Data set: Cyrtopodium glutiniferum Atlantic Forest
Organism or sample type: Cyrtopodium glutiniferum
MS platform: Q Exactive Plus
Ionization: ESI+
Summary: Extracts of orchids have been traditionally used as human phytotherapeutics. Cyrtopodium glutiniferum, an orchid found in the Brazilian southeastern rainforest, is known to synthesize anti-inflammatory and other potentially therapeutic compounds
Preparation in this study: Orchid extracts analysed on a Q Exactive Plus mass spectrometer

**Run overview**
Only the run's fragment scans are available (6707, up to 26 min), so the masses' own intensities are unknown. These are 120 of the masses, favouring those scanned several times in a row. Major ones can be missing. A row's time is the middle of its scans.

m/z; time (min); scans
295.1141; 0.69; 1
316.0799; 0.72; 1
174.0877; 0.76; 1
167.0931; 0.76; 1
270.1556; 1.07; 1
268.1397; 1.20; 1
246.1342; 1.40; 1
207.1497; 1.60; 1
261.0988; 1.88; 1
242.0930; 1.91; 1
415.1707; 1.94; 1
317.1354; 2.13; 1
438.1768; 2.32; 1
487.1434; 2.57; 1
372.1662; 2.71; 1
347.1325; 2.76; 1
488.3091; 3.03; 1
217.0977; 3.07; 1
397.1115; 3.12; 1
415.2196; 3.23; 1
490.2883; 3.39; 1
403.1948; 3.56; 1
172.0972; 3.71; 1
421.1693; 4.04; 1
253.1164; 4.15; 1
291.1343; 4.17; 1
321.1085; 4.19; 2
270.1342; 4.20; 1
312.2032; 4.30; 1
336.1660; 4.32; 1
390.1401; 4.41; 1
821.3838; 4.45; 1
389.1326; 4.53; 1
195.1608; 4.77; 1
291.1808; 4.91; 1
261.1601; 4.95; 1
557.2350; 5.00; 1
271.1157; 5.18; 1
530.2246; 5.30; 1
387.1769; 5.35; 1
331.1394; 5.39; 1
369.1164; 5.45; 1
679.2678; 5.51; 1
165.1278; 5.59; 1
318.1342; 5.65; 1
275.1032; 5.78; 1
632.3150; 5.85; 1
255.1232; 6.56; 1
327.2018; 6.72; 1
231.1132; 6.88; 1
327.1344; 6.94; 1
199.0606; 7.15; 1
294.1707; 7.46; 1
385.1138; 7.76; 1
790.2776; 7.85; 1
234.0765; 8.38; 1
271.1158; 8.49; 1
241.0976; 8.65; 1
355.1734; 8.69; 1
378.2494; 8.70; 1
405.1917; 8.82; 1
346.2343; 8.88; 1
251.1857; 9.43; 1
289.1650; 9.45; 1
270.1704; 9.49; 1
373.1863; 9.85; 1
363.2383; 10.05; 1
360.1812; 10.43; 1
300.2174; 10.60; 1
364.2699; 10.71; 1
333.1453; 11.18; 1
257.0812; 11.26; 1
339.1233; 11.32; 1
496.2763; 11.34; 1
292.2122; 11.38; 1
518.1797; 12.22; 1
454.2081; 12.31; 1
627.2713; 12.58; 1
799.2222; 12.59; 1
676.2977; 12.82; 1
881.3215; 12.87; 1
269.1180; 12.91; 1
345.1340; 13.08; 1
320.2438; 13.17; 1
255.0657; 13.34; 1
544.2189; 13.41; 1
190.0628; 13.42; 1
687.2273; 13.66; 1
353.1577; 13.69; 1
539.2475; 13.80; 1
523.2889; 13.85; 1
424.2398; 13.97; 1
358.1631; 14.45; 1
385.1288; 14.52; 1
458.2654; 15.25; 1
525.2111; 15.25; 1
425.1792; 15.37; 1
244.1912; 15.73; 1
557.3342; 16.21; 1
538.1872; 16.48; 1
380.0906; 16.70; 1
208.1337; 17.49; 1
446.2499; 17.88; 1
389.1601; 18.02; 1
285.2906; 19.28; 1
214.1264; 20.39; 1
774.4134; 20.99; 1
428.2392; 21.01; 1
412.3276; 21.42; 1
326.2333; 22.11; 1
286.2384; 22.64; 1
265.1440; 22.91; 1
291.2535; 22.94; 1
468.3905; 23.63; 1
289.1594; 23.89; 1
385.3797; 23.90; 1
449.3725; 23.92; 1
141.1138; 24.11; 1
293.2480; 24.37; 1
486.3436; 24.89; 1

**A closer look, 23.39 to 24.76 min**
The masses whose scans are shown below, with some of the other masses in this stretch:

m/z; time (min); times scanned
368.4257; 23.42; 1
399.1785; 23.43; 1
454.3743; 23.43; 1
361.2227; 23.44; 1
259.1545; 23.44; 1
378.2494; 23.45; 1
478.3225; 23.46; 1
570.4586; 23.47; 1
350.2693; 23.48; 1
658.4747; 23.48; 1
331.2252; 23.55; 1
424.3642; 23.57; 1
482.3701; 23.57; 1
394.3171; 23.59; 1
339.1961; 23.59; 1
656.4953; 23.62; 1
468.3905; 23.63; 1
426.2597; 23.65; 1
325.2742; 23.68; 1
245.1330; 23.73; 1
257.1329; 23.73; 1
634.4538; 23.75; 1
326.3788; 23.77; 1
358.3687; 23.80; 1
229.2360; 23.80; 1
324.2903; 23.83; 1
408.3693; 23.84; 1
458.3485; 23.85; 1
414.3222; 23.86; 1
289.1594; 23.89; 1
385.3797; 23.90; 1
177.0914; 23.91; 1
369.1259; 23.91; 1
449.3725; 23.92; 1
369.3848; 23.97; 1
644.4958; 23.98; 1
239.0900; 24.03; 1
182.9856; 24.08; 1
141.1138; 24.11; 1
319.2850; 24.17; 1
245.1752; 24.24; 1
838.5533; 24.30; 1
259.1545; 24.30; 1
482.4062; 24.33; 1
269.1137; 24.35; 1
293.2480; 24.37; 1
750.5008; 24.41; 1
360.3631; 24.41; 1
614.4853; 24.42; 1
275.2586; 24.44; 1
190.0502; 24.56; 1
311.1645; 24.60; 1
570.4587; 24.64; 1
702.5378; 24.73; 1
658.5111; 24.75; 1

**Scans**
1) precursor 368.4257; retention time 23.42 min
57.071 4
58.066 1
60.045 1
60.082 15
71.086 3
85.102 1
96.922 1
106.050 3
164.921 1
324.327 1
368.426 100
[M]+ of C25H54N; probably docosyl(trimethyl)azanium, CCCCCCCCCCCCCCCCCCCCCC[N+](C)(C)C or a near isomer.
Assigned peaks: 368.426: C25H54N+ precursor; 85.102: C6H13+; 71.086: C5H11+; 60.082: C3H10N+; 58.066: C3H8N+; 57.071: C4H9+

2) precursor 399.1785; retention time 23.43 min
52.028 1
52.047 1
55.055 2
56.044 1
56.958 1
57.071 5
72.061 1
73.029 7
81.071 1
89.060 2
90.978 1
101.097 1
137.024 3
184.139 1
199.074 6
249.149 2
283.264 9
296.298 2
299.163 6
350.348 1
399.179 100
The ion is C18H32KO7+. This ion alone may not settle the call.
Assigned peaks: 399.179: C18H32KO7+ precursor; 299.163: C14H28KO4+; 199.074: C8H16KO3+; 137.024: C7H5O3+; 101.097: C6H13O+; 89.060: C4H9O2+; 81.071: C6H9+; 73.029: C3H5O2+; 57.071: C4H9+; 55.055: C4H7+

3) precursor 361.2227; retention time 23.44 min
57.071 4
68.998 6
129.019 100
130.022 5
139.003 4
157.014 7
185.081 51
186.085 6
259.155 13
[M+H]+, C18H32O7, CCCCOC(=O)CC(O)(CC(=O)OCCCC)C(=O)OCCCC, Tributyl citrate [level 2].
Assigned peaks: 185.081: C9H13O4+; 157.014: C6H5O5+; 129.019: C5H5O4+; 68.998: C3HO2+; 57.071: C4H9+ from *CCCC

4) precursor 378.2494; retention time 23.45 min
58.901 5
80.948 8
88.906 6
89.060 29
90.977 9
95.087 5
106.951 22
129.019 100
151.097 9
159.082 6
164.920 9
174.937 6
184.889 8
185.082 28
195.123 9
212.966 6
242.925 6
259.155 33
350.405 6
Appears at about the same time as scan 3, and the two masses fit one molecule, C18H32O7, as [M+H]+ there and [M+NH4]+ here. Tentatively Tributyl citrate, CCCCOC(=O)CC(O)(CC(=O)OCCCC)C(=O)OCCCC or a related isomer (C18H32O7, [M+NH4]+).
Assigned peaks: 259.155: C13H23O5+; 185.082: C9H13O4+; 159.082: C11H11O+; 151.097: C6H15O4+; 129.019: C5H5O4+; 95.087: C7H11+; 89.060: C4H9O2+
Possible structures for C18H32O7 [M+NH4]+ (probability): Tributyl citrate, CCCCOC(=O)CC(O)(CC(=O)OCCCC)C(=O)OCCCC (0.21); dibutyl 2-(1-butylperoxyethenyl)-2-hydroxybutanedioate, C=C(OOCCCC)C(O)(CC(=O)OCCCC)C(=O)OCCCC (0.08); tris(2-methylpropyl) 2-hydroxypropane-1,2,3-tricarboxylate, CC(C)COC(=O)CC(O)(CC(=O)OCC(C)C)C(=O)OCC(C)C (0.06); tributyl 1-hydroxypropane-1,2,3-tricarboxylate, CCCCOC(=O)CC(C(=O)OCCCC)C(O)C(=O)OCCCC (0.04); none of these (0.61)

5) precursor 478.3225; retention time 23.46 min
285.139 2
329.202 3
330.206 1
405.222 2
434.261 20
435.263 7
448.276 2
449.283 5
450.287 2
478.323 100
[M+H]+ of C33H39N3; best candidate, uncertain: CCN=C1C=CC(=C(c2ccc(N(CC)CC)cc2)c2ccc(N(CC)CC)cc2)c2ccccc21.
Assigned peaks: 478.323: C33H40N3+ precursor; 448.276: C31H34N3+ (C2H6 lost); 434.261: C30H32N3+ (C3H8 lost)
Possible structures (probability): CCN=C1C=CC(=C(c2ccc(N(CC)CC)cc2)c2ccc(N(CC)CC)cc2)c2ccccc21 as [M+H]+ (0.53); cascade blue, CCNc1cc(C(=C2C=CC(=[N+](CC)CC)C=C2)c2ccc(N(CC)CC)cc2)cc2ccccc12 as [M]+ (0.08); CCN=C1C=C(c2ccc(N(CC)CC)cc2)C(=Cc2ccc(N(CC)CC)cc2)c2ccccc21 as [M+H]+ (0.06); none of these (0.33)

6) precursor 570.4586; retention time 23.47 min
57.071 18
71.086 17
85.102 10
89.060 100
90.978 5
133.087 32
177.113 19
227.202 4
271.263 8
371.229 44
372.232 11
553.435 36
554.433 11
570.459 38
C29H64NO9+; most likely C29H60O9 as [M+NH4]+. No structure assigned. Likely class: Organooxygen compounds.
Assigned peaks: 570.459: C29H64NO9+ precursor; 553.435: C29H61O9+ (NH3 lost); 371.229: C16H35O9+; 227.202: C14H27O2+; 177.113: C8H17O4+; 133.087: C6H13O3+; 89.060: C4H9O2+; 85.102: C6H13+; 71.086: C5H11+; 57.071: C4H9+
Possible structures for C29H60O9 [M+NH4]+ (probability): CCCCCCCCCCCC(C)OCCOCCOCCOCCOCCOCCOCCOCCO (0.26); CCCCCCCCCCCCCOCCOCCOCCOCCOCCOCCOCCOCCO (0.14); CCCCCCCCCCC(CC)OCCOCCOCCOCCOCCOCCOCCOCCO (in silico) (0.04); CCCCCCC(CCCCCC)OCCOCCOCCOCCOCCOCCOCCOCCO (in silico) (0.03); none of these (0.53)

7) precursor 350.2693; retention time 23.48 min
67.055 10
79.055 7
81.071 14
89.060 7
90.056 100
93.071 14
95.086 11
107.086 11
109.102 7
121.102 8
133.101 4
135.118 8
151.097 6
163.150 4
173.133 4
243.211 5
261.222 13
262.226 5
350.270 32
A weak lead: FA 18:3 amide of alanine, C21H35NO3, [M+H]+.
Assigned peaks: 350.270: C21H36NO3+ precursor; 261.222: C18H29O+ (C3H7NO2 lost); 243.211: C18H27+; 173.133: C13H17+; 163.150: C12H19+; 135.118: C10H15+; 133.101: C10H13+; 121.102: C9H13+; 109.102: C8H13+; 107.086: C8H11+; 95.086: C7H11+; 93.071: C7H9+; 90.056: C3H8NO2+; 81.071: C6H9+; 79.055: C6H7+; 67.055: C5H7+

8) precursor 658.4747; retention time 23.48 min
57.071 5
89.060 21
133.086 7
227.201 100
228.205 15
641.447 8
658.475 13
Tentatively CCCCCCCCCCCC(=O)OCCOCCOCCOCCOCCOCCOCCOCCOCCOCCO or a related isomer (C32H64O12, [M+NH4]+). Likely class: Fatty Acyls.
Assigned peaks: 658.475: C32H68NO12+ precursor; 227.201: C14H27O2+; 133.086: C6H13O3+; 89.060: C4H9O2+; 57.071: C4H9+

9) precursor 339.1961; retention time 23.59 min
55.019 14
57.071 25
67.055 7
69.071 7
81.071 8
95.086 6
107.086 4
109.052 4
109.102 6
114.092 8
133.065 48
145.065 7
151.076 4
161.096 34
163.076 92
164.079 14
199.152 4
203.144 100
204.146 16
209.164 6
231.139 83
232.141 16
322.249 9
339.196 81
C22H27O3+; most likely C22H26O3 as [M+H]+. No structure assigned.
Assigned peaks: 339.196: C22H27O3+ precursor; 231.139: C15H19O2+; 203.144: C14H19O+; 163.076: C10H11O2+; 161.096: C11H13O+; 151.076: C9H11O2+; 145.065: C10H9O+; 133.065: C9H9O+; 109.102: C8H13+; 107.086: C8H11+; 95.086: C7H11+; 81.071: C6H9+; 69.071: C5H9+; 67.055: C5H7+; 57.071: C4H9+; 55.019: C3H3O+

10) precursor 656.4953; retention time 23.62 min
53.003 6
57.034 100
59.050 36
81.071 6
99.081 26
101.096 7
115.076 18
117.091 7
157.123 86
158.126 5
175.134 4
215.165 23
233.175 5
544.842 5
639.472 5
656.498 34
C33H70NO11+; most likely C33H66O11 as [M+NH4]+. No structure assigned. Likely class: Organooxygen compounds.
Assigned peaks: 656.498: C33H70NO11+ precursor; 639.472: C33H67O11+ (NH3 lost); 233.175: C12H25O4+; 215.165: C12H23O3+; 175.134: C9H19O3+; 157.123: C9H17O2+; 117.091: C6H13O2+; 115.076: C6H11O2+; 101.096: C6H13O+; 99.081: C6H11O+; 81.071: C6H9+; 59.050: C3H7O+; 57.034: C3H5O+; 53.003: C3HO+
Possible structures for C33H66O11 [M+NH4]+ (probability): C=CCOCC(C)OCC(C)OCC(C)OCC(C)OCC(C)OCC(C)OCC(C)OCC(C)OCC(C)OCC(C)O (in silico) (0.10); C=CCOC(C)COC(C)COC(C)COC(C)COC(C)COC(C)COC(C)COC(C)COC(C)COC(C)CO (in silico) (0.08); CCC(C)(C)C(=O)OCC(C)OCC(C)OCC(C)OCC(C)OCC(C)OCC(C)OCC(C)OCC(C)OCC(C)O (0.03); C=CCOCCCOCCCOCCCOCCCOCCCOCCCOCCCOCCCOCCCOCC(C)O (0.03); none of these (0.76)

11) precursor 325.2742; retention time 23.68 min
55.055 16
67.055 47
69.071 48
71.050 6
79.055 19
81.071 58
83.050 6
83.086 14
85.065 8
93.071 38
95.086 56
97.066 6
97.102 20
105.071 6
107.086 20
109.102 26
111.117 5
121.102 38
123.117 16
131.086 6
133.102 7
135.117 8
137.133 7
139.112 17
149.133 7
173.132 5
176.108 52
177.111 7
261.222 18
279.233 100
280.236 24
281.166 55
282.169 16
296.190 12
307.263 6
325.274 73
The ion is C20H37O3+.
Assigned peaks: 325.274: C20H37O3+ precursor; 279.233: C18H31O2+ (C2H6O lost); 261.222: C18H29O+; 149.133: C11H17+; 139.112: C9H15O+; 137.133: C10H17+; 135.117: C10H15+; 133.102: C10H13+; 131.086: C10H11+; 123.117: C9H15+; 121.102: C9H13+; 111.117: C8H15+; 109.102: C8H13+; 107.086: C8H11+; 105.071: C8H9+; 97.102: C7H13+; 97.066: C6H9O+; 95.086: C7H11+; 93.071: C7H9+; 85.065: C5H9O+; 83.086: C6H11+; 83.050: C5H7O+; 81.071: C6H9+; 79.055: C6H7+; 71.050: C4H7O+; 69.071: C5H9+; 67.055: C5H7+; 55.055: C4H7+

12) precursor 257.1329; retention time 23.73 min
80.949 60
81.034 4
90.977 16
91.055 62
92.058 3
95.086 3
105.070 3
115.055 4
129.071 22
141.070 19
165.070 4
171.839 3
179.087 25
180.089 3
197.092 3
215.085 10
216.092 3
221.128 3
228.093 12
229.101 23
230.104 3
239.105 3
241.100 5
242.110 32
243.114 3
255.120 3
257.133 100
The ion is C20H17+.
Assigned peaks: 257.133: C20H17+ precursor; 242.110: C19H14+•; 179.087: C14H11+ (C6H6 lost); 141.070: C11H9+; 129.071: C10H9+; 115.055: C9H7+; 105.070: C8H9+; 91.055: C7H7+

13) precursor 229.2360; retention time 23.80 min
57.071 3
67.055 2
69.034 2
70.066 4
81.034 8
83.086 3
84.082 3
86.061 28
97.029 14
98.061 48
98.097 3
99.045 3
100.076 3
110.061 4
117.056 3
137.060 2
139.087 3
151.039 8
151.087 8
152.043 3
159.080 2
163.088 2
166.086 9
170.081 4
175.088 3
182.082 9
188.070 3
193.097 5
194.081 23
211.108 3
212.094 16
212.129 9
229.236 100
Not annotated.

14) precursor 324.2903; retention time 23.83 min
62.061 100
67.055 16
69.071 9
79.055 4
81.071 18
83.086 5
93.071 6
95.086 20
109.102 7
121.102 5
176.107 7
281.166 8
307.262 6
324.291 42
[M+H]+ of NAE 18:2, C20H37NO2.
Assigned peaks: 324.291: C20H38NO2+ precursor; 121.102: C9H13+; 109.102: C8H13+; 95.086: C7H11+; 93.071: C7H9+; 83.086: C6H11+; 81.071: C6H9+; 79.055: C6H7+; 69.071: C5H9+; 67.055: C5H7+; 62.061: C2H8NO+

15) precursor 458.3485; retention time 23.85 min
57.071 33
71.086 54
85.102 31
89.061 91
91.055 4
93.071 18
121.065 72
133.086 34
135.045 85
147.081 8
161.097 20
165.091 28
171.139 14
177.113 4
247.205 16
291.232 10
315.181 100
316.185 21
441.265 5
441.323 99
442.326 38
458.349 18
C25H48NO6+; most likely C25H44O6 as [M+NH4]+. No structure assigned.
Assigned peaks: 458.349: C25H48NO6+ precursor; 441.323: C25H45O6+ (NH3 lost); 315.181: C16H27O6+; 171.139: C10H19O2+; 165.091: C10H13O2+; 161.097: C11H13O+; 147.081: C10H11O+; 135.045: C8H7O2+; 121.065: C8H9O+; 93.071: C7H9+; 91.055: C7H7+; 85.102: C6H13+; 71.086: C5H11+; 57.071: C4H9+
Possible structures for C25H44O6 [M+NH4]+ (probability): CCCCCCC(C)(C)c1ccc(OCCOCCOCCOCCOCCO)cc1 (0.19); CCCCCCCCCc1ccc(OCCOCCOCCOCCOCCO)cc1 (0.11); none of these (0.70)

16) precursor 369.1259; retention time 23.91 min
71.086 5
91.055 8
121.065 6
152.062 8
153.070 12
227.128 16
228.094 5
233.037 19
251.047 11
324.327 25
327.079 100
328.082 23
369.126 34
C21H22O4P+; most likely C21H21O4P as [M+H]+. No structure assigned.
Assigned peaks: 369.126: C21H22O4P+ precursor; 327.079: C18H16O4P+ (C3H6 lost); 251.047: C12H12O4P+; 233.037: C12H10O3P+; 153.070: C12H9+; 121.065: C8H9O+; 91.055: C7H7+; 71.086: C5H11+

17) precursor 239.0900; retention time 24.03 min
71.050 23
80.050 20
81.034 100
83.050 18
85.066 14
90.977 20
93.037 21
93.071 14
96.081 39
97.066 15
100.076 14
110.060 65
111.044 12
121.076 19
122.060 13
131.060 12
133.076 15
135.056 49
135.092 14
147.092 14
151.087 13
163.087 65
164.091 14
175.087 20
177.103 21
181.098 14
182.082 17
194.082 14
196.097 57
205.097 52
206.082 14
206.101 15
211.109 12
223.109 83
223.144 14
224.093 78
Low-mass fragments fit 135.056 C7H7N2O+, 133.076 C8H9N2+, 122.060 C7H8NO+, 121.076 C7H9N2+, 111.044 C6H7O2+, 110.060 C6H8NO+, 100.076 C5H10NO+, 97.066 C6H9O+, 96.081 C6H10N+, 93.071 C7H9+, 85.066 C5H9O+, 83.050 C5H7O+, 80.050 C5H6N+, 71.050 C4H7O+.

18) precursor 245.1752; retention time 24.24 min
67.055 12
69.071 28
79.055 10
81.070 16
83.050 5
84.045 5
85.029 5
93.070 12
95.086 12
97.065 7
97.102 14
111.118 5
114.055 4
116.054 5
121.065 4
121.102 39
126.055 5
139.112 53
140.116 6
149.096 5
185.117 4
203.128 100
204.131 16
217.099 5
C13H25O4+; most likely C13H24O4 as [M+H]+. No structure assigned.
Assigned peaks: 203.128: C10H19O4+ (C3H6 lost); 185.117: C10H17O3+ (C3H8O lost); 149.096: C10H13O+; 139.112: C9H15O+; 121.102: C9H13+; 121.065: C8H9O+; 111.118: C8H15+; 97.102: C7H13+; 97.065: C6H9O+; 95.086: C7H11+; 93.070: C7H9+; 85.029: C4H5O2+; 83.050: C5H7O+; 81.070: C6H9+; 79.055: C6H7+; 69.071: C5H9+; 67.055: C5H7+

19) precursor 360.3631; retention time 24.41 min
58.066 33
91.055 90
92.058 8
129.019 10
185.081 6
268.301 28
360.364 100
Cetalkonium, CCCCCCCCCCCCCCCC[N+](C)(C)Cc1ccccc1 or a close isomer (C25H46N, [M]+).
Assigned peaks: 360.364: C25H46N+ precursor; 268.301: C18H38N+ (C7H8 lost); 91.055: C7H7+; 58.066: C3H8N+

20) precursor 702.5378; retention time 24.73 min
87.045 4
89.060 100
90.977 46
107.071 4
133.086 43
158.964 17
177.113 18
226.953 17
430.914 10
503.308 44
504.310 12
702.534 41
Tentatively CCCCCCCCCCCCCOCCOCCOCCOCCOCCOCCOCCOCCOCCOCCOCCO or a related isomer (C35H72O12, [M+NH4]+). Likely class: Organooxygen compounds.
Assigned peaks: 702.534: C35H76NO12+ precursor; 503.308: C22H47O12+; 177.113: C8H17O4+; 133.086: C6H13O3+; 107.071: C4H11O3+; 89.060: C4H9O2+; 87.045: C4H7O2+

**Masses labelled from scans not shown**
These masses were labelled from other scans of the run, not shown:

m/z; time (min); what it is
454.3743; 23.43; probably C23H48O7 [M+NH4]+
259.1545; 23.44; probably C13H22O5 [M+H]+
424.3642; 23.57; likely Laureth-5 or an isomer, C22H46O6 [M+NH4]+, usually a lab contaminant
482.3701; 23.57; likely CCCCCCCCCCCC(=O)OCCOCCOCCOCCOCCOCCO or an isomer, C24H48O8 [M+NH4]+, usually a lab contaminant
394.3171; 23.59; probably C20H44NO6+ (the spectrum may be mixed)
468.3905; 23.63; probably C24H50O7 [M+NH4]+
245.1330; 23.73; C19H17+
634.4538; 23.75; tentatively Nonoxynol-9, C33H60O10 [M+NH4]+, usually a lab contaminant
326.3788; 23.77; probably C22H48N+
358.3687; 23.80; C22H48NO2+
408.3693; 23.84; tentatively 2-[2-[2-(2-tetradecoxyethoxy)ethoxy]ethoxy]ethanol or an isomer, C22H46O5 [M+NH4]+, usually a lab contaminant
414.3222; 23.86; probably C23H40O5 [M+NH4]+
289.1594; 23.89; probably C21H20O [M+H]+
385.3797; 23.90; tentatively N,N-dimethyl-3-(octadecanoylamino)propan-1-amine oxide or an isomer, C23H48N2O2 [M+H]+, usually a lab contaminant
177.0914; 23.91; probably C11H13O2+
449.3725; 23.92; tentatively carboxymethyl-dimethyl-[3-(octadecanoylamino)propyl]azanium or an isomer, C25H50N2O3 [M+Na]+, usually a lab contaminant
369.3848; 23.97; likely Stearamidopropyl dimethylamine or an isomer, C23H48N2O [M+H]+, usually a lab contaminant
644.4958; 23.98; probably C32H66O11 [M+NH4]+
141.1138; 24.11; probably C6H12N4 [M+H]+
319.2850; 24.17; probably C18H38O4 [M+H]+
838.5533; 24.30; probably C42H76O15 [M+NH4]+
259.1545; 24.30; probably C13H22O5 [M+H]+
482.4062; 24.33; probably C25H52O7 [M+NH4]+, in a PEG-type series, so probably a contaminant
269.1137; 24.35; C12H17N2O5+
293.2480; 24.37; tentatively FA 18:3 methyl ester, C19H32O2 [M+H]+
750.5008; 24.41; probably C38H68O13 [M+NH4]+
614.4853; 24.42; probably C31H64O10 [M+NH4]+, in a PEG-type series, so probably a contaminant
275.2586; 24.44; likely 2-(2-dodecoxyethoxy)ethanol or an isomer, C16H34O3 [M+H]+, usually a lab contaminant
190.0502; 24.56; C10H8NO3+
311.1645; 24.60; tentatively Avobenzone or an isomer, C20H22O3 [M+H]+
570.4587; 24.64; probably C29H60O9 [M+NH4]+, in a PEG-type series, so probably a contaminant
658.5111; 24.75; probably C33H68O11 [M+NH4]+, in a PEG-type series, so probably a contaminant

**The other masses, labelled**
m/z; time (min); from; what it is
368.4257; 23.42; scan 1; likely docosyl(trimethyl)azanium or an isomer, C25H54N [M]+, usually a lab contaminant
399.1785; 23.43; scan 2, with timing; probably [M+K]+ of the molecule that gives 361.2227 (putatively Tributyl citrate), usually a lab contaminant
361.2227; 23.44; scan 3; putatively Tributyl citrate, C18H32O7 [M+H]+, usually a lab contaminant
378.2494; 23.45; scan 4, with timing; probably [M+NH4]+ of the molecule that gives 361.2227 (putatively Tributyl citrate), usually a lab contaminant
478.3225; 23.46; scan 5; tentatively CCN=C1C=CC(=C(c2ccc(N(CC)CC)cc2)c2ccc(N(CC)CC)cc2)c2ccccc21, C33H39N3 [M+H]+, usually a lab contaminant
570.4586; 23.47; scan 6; probably C29H60O9 [M+NH4]+
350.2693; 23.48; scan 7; tentatively FA 18:3 amide of alanine, C21H35NO3 [M+H]+
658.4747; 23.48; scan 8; tentatively CCCCCCCCCCCC(=O)OCCOCCOCCOCCOCCOCCOCCOCCOCCOCCO or an isomer, C32H64O12 [M+NH4]+, usually a lab contaminant
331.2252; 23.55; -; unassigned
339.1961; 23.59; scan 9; probably C22H26O3 [M+H]+
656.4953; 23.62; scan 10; probably C33H66O11 [M+NH4]+
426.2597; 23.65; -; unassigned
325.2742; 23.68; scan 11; C20H37O3+
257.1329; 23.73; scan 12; C20H17+
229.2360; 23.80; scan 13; unassigned
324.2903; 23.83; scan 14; NAE 18:2, C20H37NO2 [M+H]+
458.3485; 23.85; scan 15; probably C25H44O6 [M+NH4]+
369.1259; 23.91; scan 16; probably C21H21O4P [M+H]+
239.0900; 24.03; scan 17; unassigned
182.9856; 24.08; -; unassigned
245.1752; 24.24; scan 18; probably C13H24O4 [M+H]+
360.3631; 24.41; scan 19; Cetalkonium or an isomer, C25H46N [M]+, usually a lab contaminant
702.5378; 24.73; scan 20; tentatively CCCCCCCCCCCCCOCCOCCOCCOCCOCCOCCOCCOCCOCCOCCOCCO or an isomer, C35H72O12 [M+NH4]+, usually a lab contaminant

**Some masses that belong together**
- At 23.44 min, 3 masses probably come from one molecule, putatively Tributyl citrate (C18H32O7), usually a lab contaminant: 361.2227 [M+H]+, 378.2494 [M+NH4]+ and 399.1785 [M+K]+.